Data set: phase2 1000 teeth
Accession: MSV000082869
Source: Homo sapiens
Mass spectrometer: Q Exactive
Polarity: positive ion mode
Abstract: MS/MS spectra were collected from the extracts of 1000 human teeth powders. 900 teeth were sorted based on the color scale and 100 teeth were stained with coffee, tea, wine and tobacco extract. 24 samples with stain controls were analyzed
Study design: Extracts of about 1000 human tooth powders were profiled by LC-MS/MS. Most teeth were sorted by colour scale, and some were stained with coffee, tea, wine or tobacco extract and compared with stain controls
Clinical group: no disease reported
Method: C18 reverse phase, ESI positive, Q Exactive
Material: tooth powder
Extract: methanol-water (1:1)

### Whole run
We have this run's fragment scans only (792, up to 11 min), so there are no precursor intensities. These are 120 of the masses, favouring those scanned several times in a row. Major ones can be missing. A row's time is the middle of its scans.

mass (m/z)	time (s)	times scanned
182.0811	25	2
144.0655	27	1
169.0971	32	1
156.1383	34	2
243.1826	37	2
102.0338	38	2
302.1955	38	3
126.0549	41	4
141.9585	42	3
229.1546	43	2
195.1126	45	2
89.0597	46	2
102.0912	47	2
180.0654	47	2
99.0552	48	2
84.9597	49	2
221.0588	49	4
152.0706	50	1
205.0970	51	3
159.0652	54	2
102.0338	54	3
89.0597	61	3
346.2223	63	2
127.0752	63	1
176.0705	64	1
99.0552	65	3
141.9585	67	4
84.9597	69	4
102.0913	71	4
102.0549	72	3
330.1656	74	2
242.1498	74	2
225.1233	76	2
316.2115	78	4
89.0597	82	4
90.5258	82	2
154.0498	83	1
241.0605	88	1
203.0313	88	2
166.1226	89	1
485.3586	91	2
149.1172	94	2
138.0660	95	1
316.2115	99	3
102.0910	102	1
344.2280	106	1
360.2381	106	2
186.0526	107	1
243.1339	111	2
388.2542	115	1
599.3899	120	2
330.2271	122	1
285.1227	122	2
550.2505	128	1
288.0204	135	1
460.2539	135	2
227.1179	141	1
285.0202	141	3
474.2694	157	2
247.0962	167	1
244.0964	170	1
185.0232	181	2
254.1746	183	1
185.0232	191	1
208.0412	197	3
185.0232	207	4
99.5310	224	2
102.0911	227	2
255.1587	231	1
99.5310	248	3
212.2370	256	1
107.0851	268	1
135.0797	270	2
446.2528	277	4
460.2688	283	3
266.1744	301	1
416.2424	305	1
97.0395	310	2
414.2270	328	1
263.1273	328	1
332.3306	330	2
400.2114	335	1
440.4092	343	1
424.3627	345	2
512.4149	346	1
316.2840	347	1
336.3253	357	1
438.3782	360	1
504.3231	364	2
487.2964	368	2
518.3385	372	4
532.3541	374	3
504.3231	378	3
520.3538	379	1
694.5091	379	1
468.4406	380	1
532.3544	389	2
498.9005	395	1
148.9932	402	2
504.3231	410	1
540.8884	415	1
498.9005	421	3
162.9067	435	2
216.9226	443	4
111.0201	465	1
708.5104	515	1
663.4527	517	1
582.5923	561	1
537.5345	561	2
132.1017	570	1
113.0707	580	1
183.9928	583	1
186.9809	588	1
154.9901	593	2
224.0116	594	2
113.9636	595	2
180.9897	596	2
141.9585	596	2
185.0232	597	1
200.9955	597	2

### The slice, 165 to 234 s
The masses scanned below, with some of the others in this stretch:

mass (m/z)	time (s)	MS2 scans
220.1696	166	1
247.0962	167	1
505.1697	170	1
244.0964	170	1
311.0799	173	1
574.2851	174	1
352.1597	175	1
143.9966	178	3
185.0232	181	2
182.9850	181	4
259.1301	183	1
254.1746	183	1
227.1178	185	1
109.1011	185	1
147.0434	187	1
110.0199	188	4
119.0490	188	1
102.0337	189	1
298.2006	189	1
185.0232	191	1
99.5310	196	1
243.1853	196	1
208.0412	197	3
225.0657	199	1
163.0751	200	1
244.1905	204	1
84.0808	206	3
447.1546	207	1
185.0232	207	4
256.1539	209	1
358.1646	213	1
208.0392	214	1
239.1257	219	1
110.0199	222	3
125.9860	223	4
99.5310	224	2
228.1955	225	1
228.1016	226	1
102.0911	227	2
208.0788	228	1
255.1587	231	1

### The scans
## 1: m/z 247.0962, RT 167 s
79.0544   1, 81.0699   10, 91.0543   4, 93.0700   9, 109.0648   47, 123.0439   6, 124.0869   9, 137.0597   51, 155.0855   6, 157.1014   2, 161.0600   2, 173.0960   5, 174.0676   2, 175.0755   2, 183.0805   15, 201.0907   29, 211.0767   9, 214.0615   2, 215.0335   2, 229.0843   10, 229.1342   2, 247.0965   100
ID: Level 3: related to the [M+H]+ ion of piceatannol, Oc1cc(O)cc(C=Cc2ccc(O)c(O)c2)c1, with +H2 (+2.0157 Da). So [M+H]+ of C14H14O4. The link is tentative.
Peak assignments: 79.0544 C6H7+ (loss of C8H8O4) | 81.0699 C6H9+ (loss of C8H6O4) | 91.0543 C7H7+ (loss of C7H8O4) | 93.0700 C7H9+ (loss of C7H6O4) | 109.0648 C7H9O+ (loss of C7H6O3) | 123.0439 C7H7O2+ (loss of C7H8O2) | 137.0597 C8H9O2+ (loss of C6H6O2) | 155.0855 C12H11+ (loss of C2H4O4) | 161.0600 C10H9O2+ (loss of C4H6O2) | 173.0960 C12H13O+ (loss of C2H2O3) | 175.0755 C11H11O2+ (loss of C3H4O2) | 183.0805 C13H11O+ (loss of CH2O2 + H2O) | 201.0907 C13H13O2+ (loss of CH2O2) | 247.0965 C14H15O4+ (precursor)

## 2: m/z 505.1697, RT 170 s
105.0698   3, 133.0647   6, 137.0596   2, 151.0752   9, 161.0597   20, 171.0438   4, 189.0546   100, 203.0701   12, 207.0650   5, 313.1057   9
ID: Ion formula probably C25H29O11+. (p = 0.86).
Peak assignments: 133.0647 C9H9O+ | 151.0752 C9H11O2+ | 161.0597 C10H9O2+ | 171.0438 C11H7O2+ | 189.0546 C11H9O3+ | 203.0701 C12H11O3+ | 207.0650 C11H11O4+ | 313.1057 C18H17O5+ (loss of C7H12O6)

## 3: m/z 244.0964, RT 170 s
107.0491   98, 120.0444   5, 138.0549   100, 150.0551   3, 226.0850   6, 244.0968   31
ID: Ion C14H14NO3+, likely [M+H]+ of C14H13NO3; structure open. (p = 0.99). Likely class: Benzene and substituted derivatives.
Peak assignments: 107.0491 C7H7O+ (loss of C7H7NO2) | 120.0444 C7H6NO+ (loss of C7H8O2) | 138.0549 C7H8NO2+ (loss of C7H6O) | 244.0968 C14H14NO3+ (precursor)

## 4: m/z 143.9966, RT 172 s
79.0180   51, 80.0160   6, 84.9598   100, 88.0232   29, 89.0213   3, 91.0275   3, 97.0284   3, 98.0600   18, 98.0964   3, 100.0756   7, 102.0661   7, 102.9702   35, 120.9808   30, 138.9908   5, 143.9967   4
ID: Probably not a sample metabolite as such: calcium adduct ion, CaC3H6NO3+. (p = 0.58)

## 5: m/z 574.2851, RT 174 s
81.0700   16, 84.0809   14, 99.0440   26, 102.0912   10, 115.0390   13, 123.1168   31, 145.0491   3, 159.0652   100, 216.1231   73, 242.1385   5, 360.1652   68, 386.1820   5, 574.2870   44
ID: Ion formula probably C27H44NO12+. (p = 0.78).
Peak assignments: 81.0700 C6H9+ | 84.0809 C5H10N+ | 99.0440 C5H7O2+ | 102.0912 C5H12NO+ | 115.0390 C5H7O3+ | 123.1168 C9H15+ | 159.0652 C7H11O4+ | 216.1231 C10H18NO4+ | 242.1385 C12H20NO4+ | 360.1652 C16H26NO8+ | 386.1820 C18H28NO8+ (loss of C9H16O4) | 574.2870 C27H44NO12+ (precursor)

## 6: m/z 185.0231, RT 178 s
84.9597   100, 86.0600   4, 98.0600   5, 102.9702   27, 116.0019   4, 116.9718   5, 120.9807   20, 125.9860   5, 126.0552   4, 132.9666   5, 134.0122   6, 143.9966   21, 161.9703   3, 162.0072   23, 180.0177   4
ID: Probably not a sample metabolite as such: calcium adduct ion, CaC5H9N2O3+. (p = 0.93)

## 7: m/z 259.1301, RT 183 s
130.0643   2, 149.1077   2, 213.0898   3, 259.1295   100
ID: Ion formula probably C14H20NaO3+. This ion alone may not settle the call.

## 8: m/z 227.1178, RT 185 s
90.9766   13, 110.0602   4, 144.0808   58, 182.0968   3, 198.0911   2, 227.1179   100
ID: Composition C14H15N2O+; not identified further. (p = 1.00). Likely class: Indoles and derivatives.
Peak assignments: 110.0602 C6H8NO+ (loss of C8H7N) | 144.0808 C10H10N+ (loss of C4H5NO) | 182.0968 C13H12N+ (loss of CH3NO) | 227.1179 C14H15N2O+ (precursor)

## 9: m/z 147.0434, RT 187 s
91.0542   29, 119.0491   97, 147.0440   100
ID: Composition C9H7O2+; not identified further. (p = 1.00).
Peak assignments: 91.0542 C7H7+ (loss of C2O2) | 119.0491 C8H7O+ (loss of CO) | 147.0440 C9H7O2+ (precursor)

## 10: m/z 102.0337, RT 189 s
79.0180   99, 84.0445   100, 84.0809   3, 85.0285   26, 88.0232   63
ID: Unassigned.

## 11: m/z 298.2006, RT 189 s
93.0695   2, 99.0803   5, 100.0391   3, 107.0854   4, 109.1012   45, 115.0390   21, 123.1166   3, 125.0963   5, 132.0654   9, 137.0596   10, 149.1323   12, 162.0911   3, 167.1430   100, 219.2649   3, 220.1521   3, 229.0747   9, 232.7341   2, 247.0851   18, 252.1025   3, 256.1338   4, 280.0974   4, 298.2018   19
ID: Ion formula probably C16H28NO4+. (p = 0.85).
Peak assignments: 99.0803 C6H11O+ (loss of C10H17NO3) | 109.1012 C8H13+ (loss of C8H15NO4) | 115.0390 C5H7O3+ (loss of C11H21NO) | 125.0963 C8H13O+ (loss of C8H15NO3) | 132.0654 C5H10NO3+ (loss of C11H18O) | 137.0596 C8H9O2+ (loss of C8H19NO2) | 149.1323 C11H17+ (loss of C5H11NO4) | 167.1430 C11H19O+ (loss of C5H9NO3) | 298.2018 C16H28NO4+ (precursor)

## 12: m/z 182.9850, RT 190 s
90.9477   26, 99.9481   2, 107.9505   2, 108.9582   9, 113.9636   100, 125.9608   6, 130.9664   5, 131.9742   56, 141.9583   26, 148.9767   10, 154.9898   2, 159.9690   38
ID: Reads as inorganic or metal-containing ion. (p = 0.80)

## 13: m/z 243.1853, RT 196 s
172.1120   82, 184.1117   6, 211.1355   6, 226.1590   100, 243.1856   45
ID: Ion C16H23N2+, likely [M+H]+ of C16H22N2; structure open. (p = 0.97).
Peak assignments: 172.1120 C12H14N+ (loss of C4H9N) | 184.1117 C13H14N+ (loss of C3H9N) | 226.1590 C16H20N+ (loss of NH3) | 243.1856 C16H23N2+ (precursor)

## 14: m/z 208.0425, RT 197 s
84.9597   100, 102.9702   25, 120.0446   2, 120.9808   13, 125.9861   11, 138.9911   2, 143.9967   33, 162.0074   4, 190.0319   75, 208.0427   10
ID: Reads as inorganic or metal-containing ion. (p = 0.80)

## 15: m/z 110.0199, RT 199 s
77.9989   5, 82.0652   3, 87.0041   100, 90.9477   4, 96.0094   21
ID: Reads as inorganic or metal-containing ion. (p = 0.92)

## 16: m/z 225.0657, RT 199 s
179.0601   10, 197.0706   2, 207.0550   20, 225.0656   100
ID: Likely phenazine-1-carboxylic acid, O=C(O)c1cccc2nc3ccccc3nc12 (C13H8N2O2, [M+H]+). (p = 0.90). Likely class: Diazanaphthalenes.
Ranked candidates for C13H8N2O2 [M+H]+: phenazine-1-carboxylic acid, O=C(O)c1cccc2nc3ccccc3nc12 (90%) | something else (10%)
Peak assignments: 179.0601 C12H7N2+ (loss of CH2O2) | 197.0706 C12H9N2O+ (loss of CO) | 207.0550 C13H7N2O+ (loss of H2O) | 225.0656 C13H9N2O2+ (precursor)

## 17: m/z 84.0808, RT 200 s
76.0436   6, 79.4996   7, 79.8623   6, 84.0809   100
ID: Composition C5H10N+; not identified further. A better scan would help confirm this.

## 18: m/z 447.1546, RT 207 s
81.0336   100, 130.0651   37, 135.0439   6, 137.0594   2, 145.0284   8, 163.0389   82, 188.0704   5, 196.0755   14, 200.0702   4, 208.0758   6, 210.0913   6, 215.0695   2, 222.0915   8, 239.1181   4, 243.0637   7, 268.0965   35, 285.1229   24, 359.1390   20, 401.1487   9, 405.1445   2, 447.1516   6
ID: Ion C25H23N2O6+, likely [M+H]+ of C25H22N2O6; structure open. (p = 0.99). Likely class: Carboxylic acids and derivatives.
Ranked candidates for C25H22N2O6 [M+H]+: O=C(O)C(Cc1c[nH]c2ccccc12)N(Cc1ccco1)C(=O)C=Cc1ccc(O)c(O)c1 (in silico) (22%) | something else (78%)
Peak assignments: 81.0336 C5H5O+ | 130.0651 C9H8N+ | 135.0439 C8H7O2+ | 145.0284 C9H5O2+ | 163.0389 C9H7O3+ | 188.0704 C11H10NO2+ | 196.0755 C13H10NO+ | 200.0702 C12H10NO2+ | 208.0758 C14H10NO+ | 210.0913 C14H12NO+ | 222.0915 C15H12NO+ | 239.1181 C15H15N2O+ | 268.0965 C16H14NO3+ (loss of C9H9NO3) | 285.1229 C16H17N2O3+ (loss of C9H6O3) | 359.1390 C22H19N2O3+ (loss of C3H4O3) | 401.1487 C24H21N2O4+ (loss of CH2O2) | 447.1516 C25H23N2O6+ (precursor)

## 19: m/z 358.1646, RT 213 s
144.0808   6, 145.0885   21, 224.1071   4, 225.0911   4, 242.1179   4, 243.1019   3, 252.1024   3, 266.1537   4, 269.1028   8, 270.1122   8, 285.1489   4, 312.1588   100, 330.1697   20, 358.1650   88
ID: Composition C20H24NO5+; not identified further. (p = 0.99).
Peak assignments: 144.0808 C10H10N+ | 145.0885 C10H11N+• | 242.1179 C15H16NO2+ (loss of C5H8O3) | 266.1537 C18H20NO+ (loss of C2H4O4) | 270.1122 C16H16NO3+ (loss of C4H8O2) | 312.1588 C19H22NO3+ (loss of CH2O2) | 330.1697 C19H24NO4+ (loss of CO) | 358.1650 C20H24NO5+ (precursor)

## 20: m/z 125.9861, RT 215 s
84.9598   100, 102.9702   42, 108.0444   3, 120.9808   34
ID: Probably not a sample metabolite as such: calcium adduct ion, CaC3H4NO2+. (p = 0.65)

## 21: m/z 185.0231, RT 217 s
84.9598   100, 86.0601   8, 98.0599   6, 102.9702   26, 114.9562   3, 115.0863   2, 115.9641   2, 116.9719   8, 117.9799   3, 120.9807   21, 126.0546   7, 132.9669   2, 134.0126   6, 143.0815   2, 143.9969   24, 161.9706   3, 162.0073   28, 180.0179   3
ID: Probably not a sample metabolite as such: calcium adduct ion, CaC5H9N2O3+. (p = 0.93)

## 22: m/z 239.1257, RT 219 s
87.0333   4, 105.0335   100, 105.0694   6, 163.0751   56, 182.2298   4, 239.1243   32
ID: Ion C11H20NaO4+, likely [M+Na]+ of C11H20O4; structure open. This ion alone may not settle the call. (p = 0.83).
Peak assignments: 105.0335 C7H5O+ | 105.0694 C8H9+ | 239.1243 C11H20NaO4+ (precursor)

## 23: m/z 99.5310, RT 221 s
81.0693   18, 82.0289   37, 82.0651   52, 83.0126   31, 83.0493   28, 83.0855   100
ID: Unknown.

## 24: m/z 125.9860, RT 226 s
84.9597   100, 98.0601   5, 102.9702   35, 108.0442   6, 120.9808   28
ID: Probably not a sample metabolite as such: calcium adduct ion, CaC3H4NO2+. (p = 0.65)

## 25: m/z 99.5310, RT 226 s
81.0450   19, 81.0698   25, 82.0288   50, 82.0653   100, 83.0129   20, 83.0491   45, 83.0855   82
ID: Unassigned.

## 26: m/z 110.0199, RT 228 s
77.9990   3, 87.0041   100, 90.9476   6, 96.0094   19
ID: Reads as inorganic or metal-containing ion. (p = 0.92)

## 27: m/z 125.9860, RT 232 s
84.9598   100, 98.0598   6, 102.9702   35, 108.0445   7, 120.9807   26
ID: Probably not a sample metabolite as such: calcium adduct ion, CaC3H4NO2+. (p = 0.65)

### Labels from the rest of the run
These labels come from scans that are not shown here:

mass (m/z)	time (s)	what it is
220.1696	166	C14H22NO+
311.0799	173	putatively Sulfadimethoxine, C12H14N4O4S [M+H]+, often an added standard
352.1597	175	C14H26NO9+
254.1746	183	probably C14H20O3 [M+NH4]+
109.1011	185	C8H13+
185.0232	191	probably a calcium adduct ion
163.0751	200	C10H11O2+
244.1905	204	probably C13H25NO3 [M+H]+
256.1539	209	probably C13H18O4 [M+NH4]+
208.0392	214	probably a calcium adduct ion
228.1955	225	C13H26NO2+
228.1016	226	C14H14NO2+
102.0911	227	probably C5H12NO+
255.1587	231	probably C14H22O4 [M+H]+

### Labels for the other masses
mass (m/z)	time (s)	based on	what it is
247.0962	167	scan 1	probably C14H14O4 [M+H]+
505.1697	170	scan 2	tentatively C25H29O11+
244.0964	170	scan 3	probably C14H13NO3 [M+H]+
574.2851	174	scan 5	tentatively C27H44NO12+
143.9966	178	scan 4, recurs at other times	probably a calcium adduct ion (perhaps background, or a peak's tail)
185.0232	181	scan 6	probably a calcium adduct ion
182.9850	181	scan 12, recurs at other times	probably an inorganic or metal-containing ion (perhaps background, or a peak's tail)
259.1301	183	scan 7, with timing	probably [M+Na]+ of the molecule that gives 254.1746 (C14H20O3)
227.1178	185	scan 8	C14H15N2O+
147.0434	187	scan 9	C9H7O2+
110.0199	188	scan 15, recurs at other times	probably an inorganic or metal-containing ion (perhaps background, or a peak's tail)
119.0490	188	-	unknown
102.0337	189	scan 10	unknown
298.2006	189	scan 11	tentatively C16H28NO4+
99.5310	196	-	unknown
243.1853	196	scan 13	probably C16H22N2 [M+H]+
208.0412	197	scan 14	probably an inorganic or metal-containing ion
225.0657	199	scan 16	likely phenazine-1-carboxylic acid, C13H8N2O2 [M+H]+
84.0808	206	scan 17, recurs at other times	probably C5H10N+ (perhaps background, or a peak's tail)
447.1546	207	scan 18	probably C25H22N2O6 [M+H]+
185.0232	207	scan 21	probably a calcium adduct ion
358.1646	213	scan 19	C20H24NO5+
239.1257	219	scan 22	probably C11H20O4 [M+Na]+
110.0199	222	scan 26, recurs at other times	probably an inorganic or metal-containing ion (perhaps background, or a peak's tail)
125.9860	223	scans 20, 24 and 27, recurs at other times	probably a calcium adduct ion (perhaps background, or a peak's tail)
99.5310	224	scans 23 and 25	unknown
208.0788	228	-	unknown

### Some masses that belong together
- At 183 s, 2 masses probably come from one molecule, C14H20O3: 254.1746 [M+NH4]+ and 259.1301 [M+Na]+.